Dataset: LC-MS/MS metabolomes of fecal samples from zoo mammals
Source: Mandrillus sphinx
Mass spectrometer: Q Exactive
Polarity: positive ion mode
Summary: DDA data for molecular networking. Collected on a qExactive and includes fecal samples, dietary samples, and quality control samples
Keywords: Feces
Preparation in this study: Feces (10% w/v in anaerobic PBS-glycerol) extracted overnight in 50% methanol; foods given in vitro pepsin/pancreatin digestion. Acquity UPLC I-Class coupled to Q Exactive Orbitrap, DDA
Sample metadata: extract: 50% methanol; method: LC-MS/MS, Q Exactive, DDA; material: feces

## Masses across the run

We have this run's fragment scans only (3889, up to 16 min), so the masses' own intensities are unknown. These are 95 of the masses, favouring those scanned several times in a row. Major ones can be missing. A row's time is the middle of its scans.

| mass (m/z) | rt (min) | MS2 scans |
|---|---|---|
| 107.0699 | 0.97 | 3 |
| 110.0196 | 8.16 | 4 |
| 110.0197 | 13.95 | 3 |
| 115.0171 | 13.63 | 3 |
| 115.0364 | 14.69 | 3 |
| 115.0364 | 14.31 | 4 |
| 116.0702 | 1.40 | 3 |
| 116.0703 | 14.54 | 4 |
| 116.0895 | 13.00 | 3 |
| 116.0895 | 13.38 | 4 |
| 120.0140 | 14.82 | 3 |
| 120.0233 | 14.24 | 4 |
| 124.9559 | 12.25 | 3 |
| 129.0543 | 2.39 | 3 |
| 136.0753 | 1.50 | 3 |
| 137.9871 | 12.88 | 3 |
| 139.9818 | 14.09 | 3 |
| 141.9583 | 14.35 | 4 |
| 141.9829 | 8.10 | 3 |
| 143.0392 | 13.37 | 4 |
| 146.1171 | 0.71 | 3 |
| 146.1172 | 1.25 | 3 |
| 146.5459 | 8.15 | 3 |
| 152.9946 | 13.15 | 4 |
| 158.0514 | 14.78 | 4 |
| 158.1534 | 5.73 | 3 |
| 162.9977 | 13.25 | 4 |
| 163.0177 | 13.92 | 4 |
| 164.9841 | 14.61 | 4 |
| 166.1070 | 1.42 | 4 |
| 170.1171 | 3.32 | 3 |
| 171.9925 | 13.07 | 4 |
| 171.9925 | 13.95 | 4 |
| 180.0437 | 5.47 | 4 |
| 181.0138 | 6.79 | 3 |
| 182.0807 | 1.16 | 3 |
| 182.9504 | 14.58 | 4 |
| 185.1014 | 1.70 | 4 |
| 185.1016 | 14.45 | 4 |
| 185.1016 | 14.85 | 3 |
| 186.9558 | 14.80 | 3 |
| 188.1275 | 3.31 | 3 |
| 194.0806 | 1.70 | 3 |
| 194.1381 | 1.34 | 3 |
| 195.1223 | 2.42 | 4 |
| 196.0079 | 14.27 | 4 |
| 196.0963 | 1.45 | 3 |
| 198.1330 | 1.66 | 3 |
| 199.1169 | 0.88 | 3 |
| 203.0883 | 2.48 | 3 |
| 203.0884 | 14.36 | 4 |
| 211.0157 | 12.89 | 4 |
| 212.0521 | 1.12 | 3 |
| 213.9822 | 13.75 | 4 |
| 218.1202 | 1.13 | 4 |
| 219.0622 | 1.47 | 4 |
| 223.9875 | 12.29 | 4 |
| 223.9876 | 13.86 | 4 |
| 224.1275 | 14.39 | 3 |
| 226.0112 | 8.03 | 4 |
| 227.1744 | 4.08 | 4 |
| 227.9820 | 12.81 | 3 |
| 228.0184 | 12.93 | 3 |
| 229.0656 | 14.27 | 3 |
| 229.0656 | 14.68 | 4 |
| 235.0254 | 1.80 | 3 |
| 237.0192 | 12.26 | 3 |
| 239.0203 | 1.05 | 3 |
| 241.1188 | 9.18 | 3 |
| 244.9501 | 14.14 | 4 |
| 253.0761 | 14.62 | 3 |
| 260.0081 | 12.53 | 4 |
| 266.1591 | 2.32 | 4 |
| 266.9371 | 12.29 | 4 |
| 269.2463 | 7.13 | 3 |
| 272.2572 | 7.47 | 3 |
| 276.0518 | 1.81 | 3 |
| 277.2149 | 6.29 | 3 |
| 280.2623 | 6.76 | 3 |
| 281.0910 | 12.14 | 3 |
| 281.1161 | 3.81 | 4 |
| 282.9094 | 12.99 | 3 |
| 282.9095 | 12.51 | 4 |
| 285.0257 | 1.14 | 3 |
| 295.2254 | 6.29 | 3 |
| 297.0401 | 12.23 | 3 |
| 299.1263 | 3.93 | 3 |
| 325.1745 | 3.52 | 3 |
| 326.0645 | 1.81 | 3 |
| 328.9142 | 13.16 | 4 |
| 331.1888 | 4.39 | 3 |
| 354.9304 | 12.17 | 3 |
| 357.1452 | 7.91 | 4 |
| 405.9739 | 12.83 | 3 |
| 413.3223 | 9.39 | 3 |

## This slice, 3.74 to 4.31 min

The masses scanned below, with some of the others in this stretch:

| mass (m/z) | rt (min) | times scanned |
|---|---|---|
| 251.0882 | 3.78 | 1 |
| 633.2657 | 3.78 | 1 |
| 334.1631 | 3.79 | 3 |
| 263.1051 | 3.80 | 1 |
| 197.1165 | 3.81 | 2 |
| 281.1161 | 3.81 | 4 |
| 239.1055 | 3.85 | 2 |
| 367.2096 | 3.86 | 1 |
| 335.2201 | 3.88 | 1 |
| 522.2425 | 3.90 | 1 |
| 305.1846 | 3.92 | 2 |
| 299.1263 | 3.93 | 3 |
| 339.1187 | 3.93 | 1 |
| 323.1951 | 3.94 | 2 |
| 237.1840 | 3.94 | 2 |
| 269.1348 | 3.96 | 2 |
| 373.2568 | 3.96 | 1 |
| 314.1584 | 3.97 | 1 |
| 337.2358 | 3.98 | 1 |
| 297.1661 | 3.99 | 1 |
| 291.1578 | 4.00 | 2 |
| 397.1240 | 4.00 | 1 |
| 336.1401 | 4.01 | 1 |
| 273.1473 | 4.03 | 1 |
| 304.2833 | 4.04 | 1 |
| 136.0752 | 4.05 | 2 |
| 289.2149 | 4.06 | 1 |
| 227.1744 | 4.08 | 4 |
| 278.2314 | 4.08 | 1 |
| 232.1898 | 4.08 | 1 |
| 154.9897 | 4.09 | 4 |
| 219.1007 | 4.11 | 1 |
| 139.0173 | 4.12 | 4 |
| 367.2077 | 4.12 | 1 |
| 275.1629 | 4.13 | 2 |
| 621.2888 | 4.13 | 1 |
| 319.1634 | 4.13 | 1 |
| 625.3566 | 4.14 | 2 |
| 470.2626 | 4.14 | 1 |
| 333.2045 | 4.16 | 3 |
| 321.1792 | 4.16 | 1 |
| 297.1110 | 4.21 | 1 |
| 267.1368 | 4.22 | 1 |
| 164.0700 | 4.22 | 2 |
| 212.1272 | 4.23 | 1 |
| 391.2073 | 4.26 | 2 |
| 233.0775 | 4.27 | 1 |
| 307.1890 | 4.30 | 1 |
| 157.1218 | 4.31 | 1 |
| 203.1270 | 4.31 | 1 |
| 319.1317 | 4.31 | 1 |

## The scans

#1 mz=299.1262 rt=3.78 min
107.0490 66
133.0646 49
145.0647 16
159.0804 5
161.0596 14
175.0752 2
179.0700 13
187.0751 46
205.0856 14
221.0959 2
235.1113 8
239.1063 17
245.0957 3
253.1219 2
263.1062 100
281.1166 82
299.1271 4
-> Peaks explained: 281.1166 C18H17O3+, 263.1062 C18H15O2+, 133.0646 C9H9O+, 107.0490 C7H7O+. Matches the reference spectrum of Enterolactone. Formula C18H18O4, ion [M+H]+, structure c1(CC2COC(=O)C2Cc2cccc(O)c2)cccc(O)c1. Isomers are not excluded. Belongs to Furanoid lignans.

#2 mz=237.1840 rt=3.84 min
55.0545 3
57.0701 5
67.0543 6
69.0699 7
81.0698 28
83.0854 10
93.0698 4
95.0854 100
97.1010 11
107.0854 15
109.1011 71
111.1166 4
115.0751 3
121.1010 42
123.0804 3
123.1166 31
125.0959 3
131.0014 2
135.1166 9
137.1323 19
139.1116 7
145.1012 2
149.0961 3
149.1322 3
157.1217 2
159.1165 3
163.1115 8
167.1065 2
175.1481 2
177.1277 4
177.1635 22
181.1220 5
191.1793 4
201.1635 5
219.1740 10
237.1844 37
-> The ion is C15H25O2+.

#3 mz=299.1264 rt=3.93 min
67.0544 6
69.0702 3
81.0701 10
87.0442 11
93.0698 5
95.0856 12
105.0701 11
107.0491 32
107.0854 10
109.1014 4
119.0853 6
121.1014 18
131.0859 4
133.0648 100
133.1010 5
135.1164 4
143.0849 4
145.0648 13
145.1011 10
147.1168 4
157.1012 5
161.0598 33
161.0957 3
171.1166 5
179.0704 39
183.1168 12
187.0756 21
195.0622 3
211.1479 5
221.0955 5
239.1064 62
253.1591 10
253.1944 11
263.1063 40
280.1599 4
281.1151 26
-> The ion is C18H19O4+.

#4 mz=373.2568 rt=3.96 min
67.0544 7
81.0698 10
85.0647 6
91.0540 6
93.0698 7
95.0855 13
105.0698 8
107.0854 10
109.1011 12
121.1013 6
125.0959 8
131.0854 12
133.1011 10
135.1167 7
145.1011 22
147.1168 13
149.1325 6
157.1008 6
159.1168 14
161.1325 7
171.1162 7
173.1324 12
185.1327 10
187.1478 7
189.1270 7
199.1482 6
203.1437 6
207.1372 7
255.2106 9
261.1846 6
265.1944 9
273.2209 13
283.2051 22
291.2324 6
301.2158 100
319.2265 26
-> C20H37O6+; most likely C20H36O6 as [M+H]+. No structure assigned.
Possible structures for C20H36O6 [M+H]+ (probability):
13,14-Dihydro-19R-hydroxy-PGE1, CC(O)CCCC(O)CCC1C(O)CC(=O)C1CCCCCCC(=O)O 0.18
not listed 0.82

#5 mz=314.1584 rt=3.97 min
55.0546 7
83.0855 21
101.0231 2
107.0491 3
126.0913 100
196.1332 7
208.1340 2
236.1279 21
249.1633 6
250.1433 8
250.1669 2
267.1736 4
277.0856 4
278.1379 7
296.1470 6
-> Assigned ions: 278.1379 C15H20NO4+, 250.1433 C14H20NO3+, 236.1279 C13H18NO3+, 126.0913 C7H12NO+, 83.0855 C6H11+, 55.0546 C4H7+. The ion is C15H24NO6+. Class: Carboxylic acids and derivatives.

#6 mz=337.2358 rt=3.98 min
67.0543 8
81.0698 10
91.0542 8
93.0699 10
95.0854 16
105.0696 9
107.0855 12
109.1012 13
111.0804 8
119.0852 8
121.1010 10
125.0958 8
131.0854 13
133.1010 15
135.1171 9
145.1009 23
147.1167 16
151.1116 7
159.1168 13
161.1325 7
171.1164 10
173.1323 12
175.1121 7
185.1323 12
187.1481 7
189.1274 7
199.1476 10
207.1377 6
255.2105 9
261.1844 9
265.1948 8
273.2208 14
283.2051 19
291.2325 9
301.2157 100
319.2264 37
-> Appears at about the same time as scan 4, and together they fit one molecule, C20H36O6, as [M+H]+ there and [M+H-2H2O]+ here. That would make the ion C20H33O4+.

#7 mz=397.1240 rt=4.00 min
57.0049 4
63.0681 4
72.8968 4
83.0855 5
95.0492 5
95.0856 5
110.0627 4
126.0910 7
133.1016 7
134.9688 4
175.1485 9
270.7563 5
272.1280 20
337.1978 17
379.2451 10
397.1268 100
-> The ion is C20H22NaO7+. A better scan would help confirm this.

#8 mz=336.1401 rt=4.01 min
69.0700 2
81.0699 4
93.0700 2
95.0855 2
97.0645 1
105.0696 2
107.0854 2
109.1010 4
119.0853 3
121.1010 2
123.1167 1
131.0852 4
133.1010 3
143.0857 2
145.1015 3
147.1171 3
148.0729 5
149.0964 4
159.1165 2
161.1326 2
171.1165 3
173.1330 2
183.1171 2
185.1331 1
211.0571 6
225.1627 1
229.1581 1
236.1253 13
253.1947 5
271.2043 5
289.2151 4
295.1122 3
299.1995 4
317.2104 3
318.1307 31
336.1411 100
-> C15H23NNaO6+; most likely C15H23NO6 as [M+Na]+. No structure assigned.

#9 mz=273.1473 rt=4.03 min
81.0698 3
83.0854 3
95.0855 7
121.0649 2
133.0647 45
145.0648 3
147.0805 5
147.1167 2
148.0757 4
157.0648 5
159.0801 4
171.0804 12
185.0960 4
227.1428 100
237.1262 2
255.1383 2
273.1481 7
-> The ion is C17H21O3+.

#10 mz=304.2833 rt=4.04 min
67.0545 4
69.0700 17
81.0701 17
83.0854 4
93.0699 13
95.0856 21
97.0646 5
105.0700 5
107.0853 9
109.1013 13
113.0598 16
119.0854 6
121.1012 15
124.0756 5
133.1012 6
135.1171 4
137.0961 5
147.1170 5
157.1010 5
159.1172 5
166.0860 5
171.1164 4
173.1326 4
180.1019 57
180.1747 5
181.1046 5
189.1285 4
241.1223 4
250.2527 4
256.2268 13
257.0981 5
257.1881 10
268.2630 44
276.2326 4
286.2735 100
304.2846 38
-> Mass differences fit H2O to 286.2735, 2 H2O to 268.2630. C17H38NO3+; most likely C17H37NO3 as [M+H]+. No structure assigned.

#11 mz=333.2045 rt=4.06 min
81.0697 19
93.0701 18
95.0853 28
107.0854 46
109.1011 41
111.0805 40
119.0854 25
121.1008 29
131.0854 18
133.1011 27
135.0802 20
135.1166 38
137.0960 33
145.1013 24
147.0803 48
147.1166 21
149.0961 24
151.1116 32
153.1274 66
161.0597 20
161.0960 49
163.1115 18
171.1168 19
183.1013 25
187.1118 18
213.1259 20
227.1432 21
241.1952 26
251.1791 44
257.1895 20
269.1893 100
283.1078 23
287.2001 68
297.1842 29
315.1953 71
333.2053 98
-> C20H29O4+; most likely C20H28O4 as [M+H]+. No structure assigned.

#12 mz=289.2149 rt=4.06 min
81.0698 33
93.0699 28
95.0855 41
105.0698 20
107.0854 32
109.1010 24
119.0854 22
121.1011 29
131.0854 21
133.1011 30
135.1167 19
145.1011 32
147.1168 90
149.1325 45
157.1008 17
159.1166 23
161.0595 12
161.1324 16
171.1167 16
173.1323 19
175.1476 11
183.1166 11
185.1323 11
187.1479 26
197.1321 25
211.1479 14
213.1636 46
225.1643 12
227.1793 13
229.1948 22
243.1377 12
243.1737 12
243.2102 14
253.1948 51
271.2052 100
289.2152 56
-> Fragments: 271.2052 C19H27O+, 253.1948 C19H25+, 213.1636 C16H21+, 149.1325 C11H17+, 147.1168 C11H15+, 95.0855 C7H11+. C19H29O2+; most likely C19H28O2 as [M+H]+. No structure assigned. Class: Steroids and steroid derivatives.
Possible structures for C19H28O2 [M+H]+ (probability):
Dehydroepiandrosterone, CC12CCC3C(CC=C4CC(O)CCC43C)C1CCC2=O 0.12
CC12CCC3C(CCC4=CCC(O)CC43C)C1CCC2=O 0.07
not listed 0.81

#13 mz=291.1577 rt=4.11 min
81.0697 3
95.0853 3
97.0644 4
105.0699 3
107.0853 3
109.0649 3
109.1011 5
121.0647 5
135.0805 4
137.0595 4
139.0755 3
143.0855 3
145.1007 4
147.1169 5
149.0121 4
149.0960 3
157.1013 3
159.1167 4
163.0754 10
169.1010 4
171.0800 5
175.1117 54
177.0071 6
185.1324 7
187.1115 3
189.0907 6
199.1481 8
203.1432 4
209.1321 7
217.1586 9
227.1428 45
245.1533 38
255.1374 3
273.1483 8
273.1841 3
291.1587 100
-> Fragments: 245.1533 C16H21O2+, 227.1428 C16H19O+, 175.1117 C12H15O+, 163.0754 C10H11O2+. C17H23O4+; most likely C17H22O4 as [M+H]+. No structure assigned.

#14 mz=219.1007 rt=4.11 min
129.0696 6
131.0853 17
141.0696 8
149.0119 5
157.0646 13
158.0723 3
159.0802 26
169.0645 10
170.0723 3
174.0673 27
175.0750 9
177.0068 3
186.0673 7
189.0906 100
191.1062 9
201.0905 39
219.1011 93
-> The ion is C13H15O3+.

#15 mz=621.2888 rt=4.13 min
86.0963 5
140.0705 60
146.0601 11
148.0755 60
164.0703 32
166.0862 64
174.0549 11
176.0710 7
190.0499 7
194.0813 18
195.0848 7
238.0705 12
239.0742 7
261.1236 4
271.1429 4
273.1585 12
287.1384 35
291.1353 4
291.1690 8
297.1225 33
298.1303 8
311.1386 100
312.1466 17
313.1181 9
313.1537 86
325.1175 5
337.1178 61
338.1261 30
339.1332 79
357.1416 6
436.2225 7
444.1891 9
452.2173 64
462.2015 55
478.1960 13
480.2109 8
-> C33H41N4O8+; most likely C33H40N4O8 as [M+H]+. No structure assigned. Class: Tetrapyrroles and derivatives.

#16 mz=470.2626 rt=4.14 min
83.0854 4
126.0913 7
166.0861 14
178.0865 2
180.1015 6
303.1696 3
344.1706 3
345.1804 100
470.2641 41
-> Candidate ion formulas, none certain: C26H36N3O5+ 0.70. Assuming C26H36N3O5+: assigned ions: 345.1804 C19H25N2O4+, 180.1015 C10H14NO2+, 166.0861 C9H12NO2+, 126.0913 C7H12NO+, 83.0854 C6H11+. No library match.

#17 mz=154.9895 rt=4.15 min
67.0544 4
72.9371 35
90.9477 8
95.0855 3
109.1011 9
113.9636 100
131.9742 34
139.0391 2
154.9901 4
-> Reads as inorganic or metal-containing ion.

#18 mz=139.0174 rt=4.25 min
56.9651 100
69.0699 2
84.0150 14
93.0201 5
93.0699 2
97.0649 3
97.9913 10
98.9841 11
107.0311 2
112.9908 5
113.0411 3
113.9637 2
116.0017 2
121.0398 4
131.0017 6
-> Probably not a sample metabolite as such: calcium adduct ion, CaC4H7N2O+.

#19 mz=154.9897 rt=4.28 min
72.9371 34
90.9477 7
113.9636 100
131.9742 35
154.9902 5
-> Reads as inorganic or metal-containing ion.

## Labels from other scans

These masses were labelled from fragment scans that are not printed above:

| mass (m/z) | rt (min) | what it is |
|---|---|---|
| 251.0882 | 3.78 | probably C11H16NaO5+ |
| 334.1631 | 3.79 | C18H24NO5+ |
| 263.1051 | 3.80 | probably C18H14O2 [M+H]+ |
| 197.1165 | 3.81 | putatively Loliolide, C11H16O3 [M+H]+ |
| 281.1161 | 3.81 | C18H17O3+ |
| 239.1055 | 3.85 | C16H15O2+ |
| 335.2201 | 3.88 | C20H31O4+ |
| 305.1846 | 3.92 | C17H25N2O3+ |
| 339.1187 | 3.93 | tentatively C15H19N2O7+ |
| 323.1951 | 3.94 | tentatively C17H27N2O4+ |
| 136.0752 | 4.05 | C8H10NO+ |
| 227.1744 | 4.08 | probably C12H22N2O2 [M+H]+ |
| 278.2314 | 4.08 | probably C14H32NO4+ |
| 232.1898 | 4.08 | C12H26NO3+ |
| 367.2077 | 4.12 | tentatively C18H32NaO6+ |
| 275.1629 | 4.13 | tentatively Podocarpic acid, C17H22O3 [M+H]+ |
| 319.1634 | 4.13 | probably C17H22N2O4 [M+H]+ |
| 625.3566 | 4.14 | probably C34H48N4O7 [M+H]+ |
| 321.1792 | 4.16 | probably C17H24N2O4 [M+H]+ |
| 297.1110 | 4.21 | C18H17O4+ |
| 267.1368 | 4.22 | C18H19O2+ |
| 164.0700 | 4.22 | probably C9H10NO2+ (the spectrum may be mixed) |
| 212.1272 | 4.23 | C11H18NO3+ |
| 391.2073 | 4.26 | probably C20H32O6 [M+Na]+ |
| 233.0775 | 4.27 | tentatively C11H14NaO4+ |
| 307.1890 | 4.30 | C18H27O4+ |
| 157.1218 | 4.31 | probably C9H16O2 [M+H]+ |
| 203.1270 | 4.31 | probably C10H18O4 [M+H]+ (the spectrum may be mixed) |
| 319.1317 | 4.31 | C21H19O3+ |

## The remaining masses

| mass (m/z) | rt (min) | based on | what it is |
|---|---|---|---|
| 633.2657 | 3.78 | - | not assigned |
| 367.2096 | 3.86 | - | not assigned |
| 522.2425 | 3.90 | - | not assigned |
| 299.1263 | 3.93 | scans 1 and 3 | putatively Enterolactone, C18H18O4 [M+H]+ |
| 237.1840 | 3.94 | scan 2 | C15H25O2+ |
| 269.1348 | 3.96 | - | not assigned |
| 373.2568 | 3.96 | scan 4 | probably C20H36O6 [M+H]+ |
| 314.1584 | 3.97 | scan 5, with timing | probably [M+H]+ of the molecule that gives 336.1401 (C15H23NO6) |
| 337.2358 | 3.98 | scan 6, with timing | probably [M+H-2H2O]+ of the molecule that gives 373.2568 (C20H36O6) |
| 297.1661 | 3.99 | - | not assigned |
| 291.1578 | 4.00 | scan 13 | probably C17H22O4 [M+H]+ |
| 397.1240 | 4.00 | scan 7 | probably C20H22NaO7+ |
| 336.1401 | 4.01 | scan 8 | probably C15H23NO6 [M+Na]+ |
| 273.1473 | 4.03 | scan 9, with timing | probably [M+H-H2O]+ of the molecule that gives 291.1578 (C17H22O4) |
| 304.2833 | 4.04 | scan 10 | probably C17H37NO3 [M+H]+ |
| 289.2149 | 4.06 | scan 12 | probably C19H28O2 [M+H]+ |
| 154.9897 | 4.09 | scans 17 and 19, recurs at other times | probably an inorganic or metal-containing ion (perhaps background, or a peak's tail) |
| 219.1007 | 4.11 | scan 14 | C13H15O3+ |
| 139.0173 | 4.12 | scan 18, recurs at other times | probably a calcium adduct ion (perhaps background, or a peak's tail) |
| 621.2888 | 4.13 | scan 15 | probably C33H40N4O8 [M+H]+ |
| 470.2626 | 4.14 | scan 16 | not assigned |
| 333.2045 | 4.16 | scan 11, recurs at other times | probably C20H28O4 [M+H]+ (perhaps background, or a peak's tail) |

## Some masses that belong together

- At 3.96 min, 2 masses probably come from one molecule, C20H36O6: 373.2568 [M+H]+ and 337.2358 [M+H-2H2O]+.
- At 4.00 min, 2 masses probably come from one molecule, C17H22O4: 291.1578 [M+H]+ and 273.1473 [M+H-H2O]+.
- At 4.01 min, 2 masses probably come from one molecule, C15H23NO6: 336.1401 [M+Na]+ and 314.1584 [M+H]+.